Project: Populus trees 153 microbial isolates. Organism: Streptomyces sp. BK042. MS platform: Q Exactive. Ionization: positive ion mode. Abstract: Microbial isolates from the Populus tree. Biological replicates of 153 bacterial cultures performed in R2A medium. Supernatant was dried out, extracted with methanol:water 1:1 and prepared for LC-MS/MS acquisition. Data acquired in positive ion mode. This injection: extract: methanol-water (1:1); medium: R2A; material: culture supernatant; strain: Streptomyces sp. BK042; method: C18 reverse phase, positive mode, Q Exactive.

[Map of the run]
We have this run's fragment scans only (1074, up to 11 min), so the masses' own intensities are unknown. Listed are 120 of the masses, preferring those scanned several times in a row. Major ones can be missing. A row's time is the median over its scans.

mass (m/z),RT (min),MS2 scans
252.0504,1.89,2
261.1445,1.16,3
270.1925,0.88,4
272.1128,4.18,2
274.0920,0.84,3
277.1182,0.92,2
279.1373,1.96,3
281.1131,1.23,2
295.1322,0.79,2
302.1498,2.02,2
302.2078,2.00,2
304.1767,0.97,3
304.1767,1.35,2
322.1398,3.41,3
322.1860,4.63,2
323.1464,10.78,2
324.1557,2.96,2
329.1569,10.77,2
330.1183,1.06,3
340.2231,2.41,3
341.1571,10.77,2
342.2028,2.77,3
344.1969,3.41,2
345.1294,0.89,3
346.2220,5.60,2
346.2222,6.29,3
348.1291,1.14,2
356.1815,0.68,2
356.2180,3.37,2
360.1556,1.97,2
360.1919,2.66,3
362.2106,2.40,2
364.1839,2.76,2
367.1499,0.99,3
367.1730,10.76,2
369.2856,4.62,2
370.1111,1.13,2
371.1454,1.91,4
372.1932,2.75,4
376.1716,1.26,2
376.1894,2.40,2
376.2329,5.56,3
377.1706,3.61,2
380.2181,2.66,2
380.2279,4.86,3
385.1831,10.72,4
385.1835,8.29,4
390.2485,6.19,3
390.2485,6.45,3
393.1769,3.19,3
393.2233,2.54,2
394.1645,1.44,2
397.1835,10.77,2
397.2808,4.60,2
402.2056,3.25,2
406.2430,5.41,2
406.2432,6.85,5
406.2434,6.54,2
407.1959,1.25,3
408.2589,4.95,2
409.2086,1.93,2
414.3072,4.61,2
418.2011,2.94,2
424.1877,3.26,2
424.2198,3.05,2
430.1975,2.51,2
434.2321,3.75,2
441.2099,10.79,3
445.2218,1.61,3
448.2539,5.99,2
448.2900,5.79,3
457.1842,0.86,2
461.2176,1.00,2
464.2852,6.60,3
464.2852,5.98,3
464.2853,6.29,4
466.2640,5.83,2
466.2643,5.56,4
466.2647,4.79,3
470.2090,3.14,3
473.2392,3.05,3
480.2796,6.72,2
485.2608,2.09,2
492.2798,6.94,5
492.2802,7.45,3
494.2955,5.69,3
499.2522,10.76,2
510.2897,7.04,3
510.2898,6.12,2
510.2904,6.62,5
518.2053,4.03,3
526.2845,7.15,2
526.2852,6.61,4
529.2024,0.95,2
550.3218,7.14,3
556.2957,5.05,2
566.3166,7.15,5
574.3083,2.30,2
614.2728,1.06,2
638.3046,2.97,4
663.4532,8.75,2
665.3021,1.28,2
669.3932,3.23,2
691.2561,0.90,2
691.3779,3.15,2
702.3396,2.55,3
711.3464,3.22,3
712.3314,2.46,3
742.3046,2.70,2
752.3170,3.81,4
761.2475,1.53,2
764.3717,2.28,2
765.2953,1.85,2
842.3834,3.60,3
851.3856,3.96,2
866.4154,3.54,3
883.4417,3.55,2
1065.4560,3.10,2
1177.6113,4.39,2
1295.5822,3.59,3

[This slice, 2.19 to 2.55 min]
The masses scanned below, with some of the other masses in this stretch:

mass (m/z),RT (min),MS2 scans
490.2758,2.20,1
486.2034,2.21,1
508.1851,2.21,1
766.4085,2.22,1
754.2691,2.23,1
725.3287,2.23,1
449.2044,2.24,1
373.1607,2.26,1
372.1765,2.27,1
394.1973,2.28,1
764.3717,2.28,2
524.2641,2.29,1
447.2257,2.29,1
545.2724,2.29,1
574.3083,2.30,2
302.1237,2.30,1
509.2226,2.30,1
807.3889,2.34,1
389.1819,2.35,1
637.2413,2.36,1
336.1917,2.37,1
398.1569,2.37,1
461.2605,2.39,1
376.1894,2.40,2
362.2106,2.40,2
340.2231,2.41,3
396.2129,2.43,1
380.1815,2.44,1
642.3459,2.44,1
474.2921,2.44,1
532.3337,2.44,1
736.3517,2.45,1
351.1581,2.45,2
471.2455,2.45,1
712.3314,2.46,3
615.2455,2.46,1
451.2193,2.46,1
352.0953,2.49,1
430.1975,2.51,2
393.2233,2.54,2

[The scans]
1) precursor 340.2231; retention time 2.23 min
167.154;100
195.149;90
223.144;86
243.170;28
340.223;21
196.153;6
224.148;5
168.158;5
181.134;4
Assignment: Ion formula probably C17H30N3O4+.
Peak formulas, by exact mass:
- 167.154 = C10H19N2+
- 195.149 = C11H19N2O+
- 223.144 = C12H19N2O2+
- 243.170 = C12H23N2O3+ (C5H7NO lost)
- 340.223 = C17H30N3O4+ (precursor)

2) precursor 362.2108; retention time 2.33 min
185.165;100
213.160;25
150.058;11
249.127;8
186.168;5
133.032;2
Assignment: Likely formula C16H31N3O4S ([M+H]+, ion C16H32N3O4S+).
Peak formulas, by exact mass:
- 150.058 = C5H12NO2S+
- 185.165 = C10H21N2O+
- 213.160 = C11H21N2O2+
- 249.127 = C10H21N2O3S+

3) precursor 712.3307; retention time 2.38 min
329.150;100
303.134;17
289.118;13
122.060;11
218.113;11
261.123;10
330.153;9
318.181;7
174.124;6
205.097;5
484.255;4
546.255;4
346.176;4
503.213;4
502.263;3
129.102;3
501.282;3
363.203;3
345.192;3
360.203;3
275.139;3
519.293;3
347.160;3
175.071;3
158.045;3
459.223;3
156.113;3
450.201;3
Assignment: By mass alone: 174.124 C7H16N3O2+, 122.060 C7H8NO+.

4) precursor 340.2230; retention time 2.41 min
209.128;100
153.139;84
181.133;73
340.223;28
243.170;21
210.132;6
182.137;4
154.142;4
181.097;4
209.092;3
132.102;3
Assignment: Likely formula C17H29N3O4 ([M+H]+, ion C17H30N3O4+).
Peak formulas, by exact mass:
- 153.139 = C9H17N2+
- 181.133 = C10H17N2O+
- 209.128 = C11H17N2O2+
- 243.170 = C12H23N2O3+ (C5H7NO lost)
- 340.223 = C17H30N3O4+ (precursor)

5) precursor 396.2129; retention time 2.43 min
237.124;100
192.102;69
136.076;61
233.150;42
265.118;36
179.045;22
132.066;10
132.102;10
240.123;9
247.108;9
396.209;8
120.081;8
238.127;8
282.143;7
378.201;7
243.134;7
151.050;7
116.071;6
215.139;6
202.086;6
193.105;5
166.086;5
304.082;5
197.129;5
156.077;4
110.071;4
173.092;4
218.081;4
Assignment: Tentatively Tyr-Leu-Thr, CC(C)CC(NC(=O)C(N)Cc1ccc(O)cc1)C(=O)NC(C(=O)O)C(C)O or a related isomer (C19H29N3O6, [M+H]+).
Peak formulas, by exact mass:
- 110.071 = C5H8N3+
- 116.071 = C5H10NO2+
- 120.081 = C8H10N+
- 132.066 = C5H10NO3+
- 132.102 = C6H14NO2+
- 136.076 = C8H10NO+
- 151.050 = C7H7N2O2+
- 156.077 = C6H10N3O2+
- 166.086 = C9H12NO2+
- 173.092 = C7H13N2O3+
- 179.045 = C8H7N2O3+
- 192.102 = C11H14NO2+
- 197.129 = C10H17N2O2+
- 202.086 = C12H12NO2+
- 215.139 = C10H19N2O3+
- 233.150 = C10H21N2O4+
- 237.124 = C12H17N2O3+
- 240.123 = C12H18NO4+
- 243.134 = C11H19N2O4+
- 247.108 = C13H15N2O3+
- 265.118 = C13H17N2O4+
- 378.201 = C19H28N3O5+ (H2O lost)
- 396.209 = C19H30N3O6+ (precursor)

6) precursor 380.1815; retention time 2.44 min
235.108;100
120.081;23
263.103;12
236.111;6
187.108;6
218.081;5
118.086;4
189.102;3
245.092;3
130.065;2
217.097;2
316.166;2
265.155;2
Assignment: Likely formula C18H25N3O6 ([M+H]+, ion C18H26N3O6+).
Structure candidates for C18H25N3O6 [M+H]+, most likely first:
- Asp-Phe-Val, CC(C)C(NC(=O)C(Cc1ccccc1)NC(=O)C(N)CC(=O)O)C(=O)O 0.46
- other 0.54
Peak formulas, by exact mass:
- 120.081 = C8H10N+
- 187.108 = C8H15N2O3+
- 218.081 = C12H12NO3+
- 235.108 = C12H15N2O3+
- 263.103 = C13H15N2O4+

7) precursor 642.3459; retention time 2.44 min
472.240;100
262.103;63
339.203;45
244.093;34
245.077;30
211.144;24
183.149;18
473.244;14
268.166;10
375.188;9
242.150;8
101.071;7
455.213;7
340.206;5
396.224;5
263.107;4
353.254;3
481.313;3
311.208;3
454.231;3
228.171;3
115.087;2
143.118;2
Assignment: Ion formula probably C28H48N7O10+.
Peak formulas, by exact mass:
- 101.071 = C4H9N2O+
- 183.149 = C10H19N2O+
- 211.144 = C11H19N2O2+
- 242.150 = C11H20N3O3+
- 244.093 = C9H14N3O5+
- 245.077 = C9H13N2O6+
- 262.103 = C9H16N3O6+
- 268.166 = C13H22N3O3+
- 375.188 = C15H27N4O7+
- 455.213 = C20H31N4O8+
- 472.240 = C20H34N5O8+

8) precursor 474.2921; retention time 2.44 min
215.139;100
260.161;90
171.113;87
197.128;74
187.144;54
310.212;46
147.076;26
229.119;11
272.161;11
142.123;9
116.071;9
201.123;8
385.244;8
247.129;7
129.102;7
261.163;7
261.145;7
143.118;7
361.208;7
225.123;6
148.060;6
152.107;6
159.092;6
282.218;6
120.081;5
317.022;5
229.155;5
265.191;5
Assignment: Likely formula C21H39N5O7 ([M+H]+, ion C21H40N5O7+).
Peak formulas, by exact mass:
- 116.071 = C5H10NO2+
- 120.081 = C8H10N+
- 129.102 = C6H13N2O+
- 142.123 = C8H16NO+
- 143.118 = C7H15N2O+
- 147.076 = C5H11N2O3+
- 148.060 = C5H10NO4+
- 152.107 = C9H14NO+
- 159.092 = C10H11N2+
- 171.113 = C8H15N2O2+
- 187.144 = C9H19N2O2+
- 197.128 = C10H17N2O2+
- 201.123 = C9H17N2O3+
- 215.139 = C10H19N2O3+
- 225.123 = C11H17N2O3+
- 229.119 = C10H17N2O4+
- 229.155 = C11H21N2O3+
- 247.129 = C10H19N2O5+
- 260.161 = C11H22N3O4+
- 261.145 = C11H21N2O5+
- 265.191 = C15H25N2O2+
- 272.161 = C12H22N3O4+
- 282.218 = C15H28N3O2+
- 310.212 = C16H28N3O3+
- 361.208 = C15H29N4O6+
- 385.244 = C18H33N4O5+ (C3H7NO2 lost)

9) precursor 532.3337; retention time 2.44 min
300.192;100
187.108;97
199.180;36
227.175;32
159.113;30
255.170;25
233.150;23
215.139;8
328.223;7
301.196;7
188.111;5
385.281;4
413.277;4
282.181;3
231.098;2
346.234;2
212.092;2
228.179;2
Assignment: Ion formula probably C24H46N5O8+.
Peak formulas, by exact mass:
- 159.113 = C7H15N2O2+
- 187.108 = C8H15N2O3+
- 199.180 = C11H23N2O+
- 215.139 = C10H19N2O3+
- 227.175 = C12H23N2O2+
- 233.150 = C10H21N2O4+
- 255.170 = C13H23N2O3+
- 300.192 = C14H26N3O4+
- 328.223 = C16H30N3O4+

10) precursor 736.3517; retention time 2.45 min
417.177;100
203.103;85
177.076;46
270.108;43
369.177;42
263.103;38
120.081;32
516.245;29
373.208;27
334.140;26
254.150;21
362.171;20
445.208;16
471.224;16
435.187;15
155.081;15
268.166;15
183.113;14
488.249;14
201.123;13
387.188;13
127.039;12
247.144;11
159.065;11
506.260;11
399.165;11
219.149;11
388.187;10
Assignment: By mass alone: 155.081 C7H11N2O2+, 127.039 C6H7O3+, 120.081 C8H10N+.

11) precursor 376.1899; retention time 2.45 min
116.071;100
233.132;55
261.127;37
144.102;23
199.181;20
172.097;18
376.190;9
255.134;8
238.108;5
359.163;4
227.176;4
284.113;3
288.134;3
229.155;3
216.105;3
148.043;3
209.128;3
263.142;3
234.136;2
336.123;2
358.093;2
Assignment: Likely formula C16H29N3O5S ([M+H]+, ion C16H30N3O5S+).
Peak formulas, by exact mass:
- 116.071 = C5H10NO2+
- 144.102 = C7H14NO2+
- 172.097 = C8H14NO3+
- 199.181 = C11H23N2O+
- 233.132 = C10H21N2O2S+
- 238.108 = C12H16NO4+
- 255.134 = C12H19N2O4+
- 261.127 = C11H21N2O3S+
- 359.163 = C16H27N2O5S+ (NH3 lost)
- 376.190 = C16H30N3O5S+ (precursor)

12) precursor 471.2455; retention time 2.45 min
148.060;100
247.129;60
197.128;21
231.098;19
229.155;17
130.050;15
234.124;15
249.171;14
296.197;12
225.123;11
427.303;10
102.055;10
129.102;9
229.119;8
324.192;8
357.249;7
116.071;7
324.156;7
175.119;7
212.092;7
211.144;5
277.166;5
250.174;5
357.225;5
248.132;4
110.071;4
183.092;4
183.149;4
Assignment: Likely formula C21H34N4O8 ([M+H]+, ion C21H35N4O8+). Class: Polypeptides.
Peak formulas, by exact mass:
- 102.055 = C4H8NO2+
- 110.071 = C5H8N3+
- 116.071 = C5H10NO2+
- 129.102 = C6H13N2O+
- 130.050 = C5H8NO3+
- 148.060 = C5H10NO4+
- 175.119 = C6H15N4O2+
- 183.092 = C12H11N2+
- 197.128 = C10H17N2O2+
- 211.144 = C11H19N2O2+
- 212.092 = C10H14NO4+
- 225.123 = C11H17N2O3+
- 229.119 = C10H17N2O4+
- 229.155 = C11H21N2O3+
- 231.098 = C9H15N2O5+
- 234.124 = C12H16N3O2+
- 247.129 = C10H19N2O5+
- 249.171 = C13H21N4O+
- 277.166 = C14H21N4O2+
- 296.197 = C15H26N3O3+
- 324.156 = C15H22N3O5+
- 324.192 = C16H26N3O4+
- 357.249 = C17H33N4O4+

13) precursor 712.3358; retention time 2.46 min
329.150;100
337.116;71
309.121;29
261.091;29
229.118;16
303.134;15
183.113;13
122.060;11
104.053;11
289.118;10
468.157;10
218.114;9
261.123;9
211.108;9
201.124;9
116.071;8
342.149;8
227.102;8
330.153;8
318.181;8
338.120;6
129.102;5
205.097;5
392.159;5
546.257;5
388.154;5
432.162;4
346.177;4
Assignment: By mass alone: 129.102 C6H13N2O+, 122.060 C7H8NO+, 116.071 C5H10NO2+.

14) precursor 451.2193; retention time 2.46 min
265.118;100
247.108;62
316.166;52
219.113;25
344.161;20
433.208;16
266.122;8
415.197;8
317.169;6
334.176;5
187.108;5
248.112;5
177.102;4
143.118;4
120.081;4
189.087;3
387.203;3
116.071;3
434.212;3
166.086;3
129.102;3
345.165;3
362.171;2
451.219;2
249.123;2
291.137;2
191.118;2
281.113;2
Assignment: Ion formula probably C21H31N4O7+.
Peak formulas, by exact mass:
- 187.108 = C8H15N2O3+
- 219.113 = C12H15N2O2+
- 247.108 = C13H15N2O3+
- 265.118 = C13H17N2O4+
- 316.166 = C17H22N3O3+
- 334.176 = C17H24N3O4+
- 344.161 = C18H22N3O4+
- 415.197 = C21H27N4O5+ (2 H2O lost)
- 433.208 = C21H29N4O6+ (H2O lost)
- 451.219 = C21H31N4O7+ (precursor)

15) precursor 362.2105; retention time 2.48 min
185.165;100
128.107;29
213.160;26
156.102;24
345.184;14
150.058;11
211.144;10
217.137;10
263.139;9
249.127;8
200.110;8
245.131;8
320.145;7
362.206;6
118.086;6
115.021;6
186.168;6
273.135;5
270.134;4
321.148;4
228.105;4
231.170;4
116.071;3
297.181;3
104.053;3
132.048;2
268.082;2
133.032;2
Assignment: Likely formula C16H31N3O4S ([M+H]+, ion C16H32N3O4S+).
Peak formulas, by exact mass:
- 115.021 = C5H7OS+
- 118.086 = C5H12NO2+
- 128.107 = C7H14NO+
- 150.058 = C5H12NO2S+
- 156.102 = C8H14NO2+
- 185.165 = C10H21N2O+
- 200.110 = C10H18NOS+
- 211.144 = C11H19N2O2+
- 213.160 = C11H21N2O2+
- 217.137 = C10H21N2OS+
- 245.131 = C11H21N2O2S+
- 249.127 = C10H21N2O3S+
- 345.184 = C16H29N2O4S+ (NH3 lost)

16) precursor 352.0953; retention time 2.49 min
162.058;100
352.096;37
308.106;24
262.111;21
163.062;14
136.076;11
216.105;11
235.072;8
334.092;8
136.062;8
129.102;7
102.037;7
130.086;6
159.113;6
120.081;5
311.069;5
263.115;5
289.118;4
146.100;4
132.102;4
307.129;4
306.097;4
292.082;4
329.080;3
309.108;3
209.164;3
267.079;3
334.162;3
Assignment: Losses from the precursor: CO2 to 308.106. By mass alone: 136.076 C8H10NO+, 136.062 C5H6N5+, 130.086 C6H12NO2+, 129.102 C6H13N2O+, 120.081 C8H10N+.

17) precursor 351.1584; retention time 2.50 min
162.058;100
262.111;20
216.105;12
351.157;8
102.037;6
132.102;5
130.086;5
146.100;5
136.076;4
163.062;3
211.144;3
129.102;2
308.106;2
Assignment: Ranked ion formulas (unconfirmed): C14H27N2O6S+, score 0.51. If right, neutral C14H26N2O6S, [M+H]+. Under C14H27N2O6S+: assigned product ions: 262.111 C11H20NO4S+, 216.105 C10H18NO2S+, 162.058 C6H12NO2S+, 146.100 C7H16NS+, 132.102 C6H14NO2+, 130.086 C6H12NO2+, 102.037 C4H8NS+.

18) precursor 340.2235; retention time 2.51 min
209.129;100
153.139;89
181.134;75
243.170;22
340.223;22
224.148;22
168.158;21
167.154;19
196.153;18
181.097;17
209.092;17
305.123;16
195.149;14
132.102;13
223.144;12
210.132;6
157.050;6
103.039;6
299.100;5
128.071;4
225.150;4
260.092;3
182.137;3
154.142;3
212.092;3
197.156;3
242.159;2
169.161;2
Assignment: Likely formula C17H29N3O4 ([M+H]+, ion C17H30N3O4+).
Peak formulas, by exact mass:
- 103.039 = C4H7O3+
- 128.071 = C6H10NO2+
- 132.102 = C6H14NO2+
- 153.139 = C9H17N2+
- 157.050 = C7H9O4+
- 167.154 = C10H19N2+
- 181.097 = C9H13N2O2+
- 181.134 = C10H17N2O+
- 195.149 = C11H19N2O+
- 209.092 = C10H13N2O3+
- 209.129 = C11H17N2O2+
- 223.144 = C12H19N2O2+
- 243.170 = C12H23N2O3+ (C5H7NO lost)
- 340.223 = C17H30N3O4+ (precursor)

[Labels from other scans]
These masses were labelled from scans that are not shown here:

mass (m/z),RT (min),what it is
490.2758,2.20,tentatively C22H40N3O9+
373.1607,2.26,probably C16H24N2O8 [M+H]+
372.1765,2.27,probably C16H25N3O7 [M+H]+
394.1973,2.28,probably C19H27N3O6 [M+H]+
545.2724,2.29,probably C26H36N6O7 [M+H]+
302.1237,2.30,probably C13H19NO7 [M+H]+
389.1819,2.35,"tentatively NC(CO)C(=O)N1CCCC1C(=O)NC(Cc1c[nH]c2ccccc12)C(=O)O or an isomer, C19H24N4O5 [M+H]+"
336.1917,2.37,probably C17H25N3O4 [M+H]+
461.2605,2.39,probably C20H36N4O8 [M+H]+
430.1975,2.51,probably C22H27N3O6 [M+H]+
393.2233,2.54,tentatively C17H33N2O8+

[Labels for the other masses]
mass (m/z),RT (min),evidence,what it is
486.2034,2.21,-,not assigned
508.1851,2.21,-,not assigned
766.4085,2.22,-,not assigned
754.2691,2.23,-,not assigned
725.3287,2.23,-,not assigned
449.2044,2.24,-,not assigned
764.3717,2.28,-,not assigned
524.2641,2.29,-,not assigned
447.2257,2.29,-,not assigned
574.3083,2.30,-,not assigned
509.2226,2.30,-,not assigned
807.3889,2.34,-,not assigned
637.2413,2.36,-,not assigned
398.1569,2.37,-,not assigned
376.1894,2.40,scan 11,probably C16H29N3O5S [M+H]+
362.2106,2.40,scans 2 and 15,probably C16H31N3O4S [M+H]+
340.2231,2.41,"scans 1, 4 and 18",probably C17H29N3O4 [M+H]+
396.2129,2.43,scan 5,"tentatively Tyr-Leu-Thr or an isomer, C19H29N3O6 [M+H]+"
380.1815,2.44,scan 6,probably C18H25N3O6 [M+H]+
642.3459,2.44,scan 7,tentatively C28H48N7O10+
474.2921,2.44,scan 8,probably C21H39N5O7 [M+H]+
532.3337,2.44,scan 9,tentatively C24H46N5O8+
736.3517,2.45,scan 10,not assigned
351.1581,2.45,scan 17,not assigned
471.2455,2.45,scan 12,probably C21H34N4O8 [M+H]+
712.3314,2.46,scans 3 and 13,not assigned
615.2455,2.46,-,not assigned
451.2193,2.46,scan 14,tentatively C21H31N4O7+
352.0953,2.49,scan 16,not assigned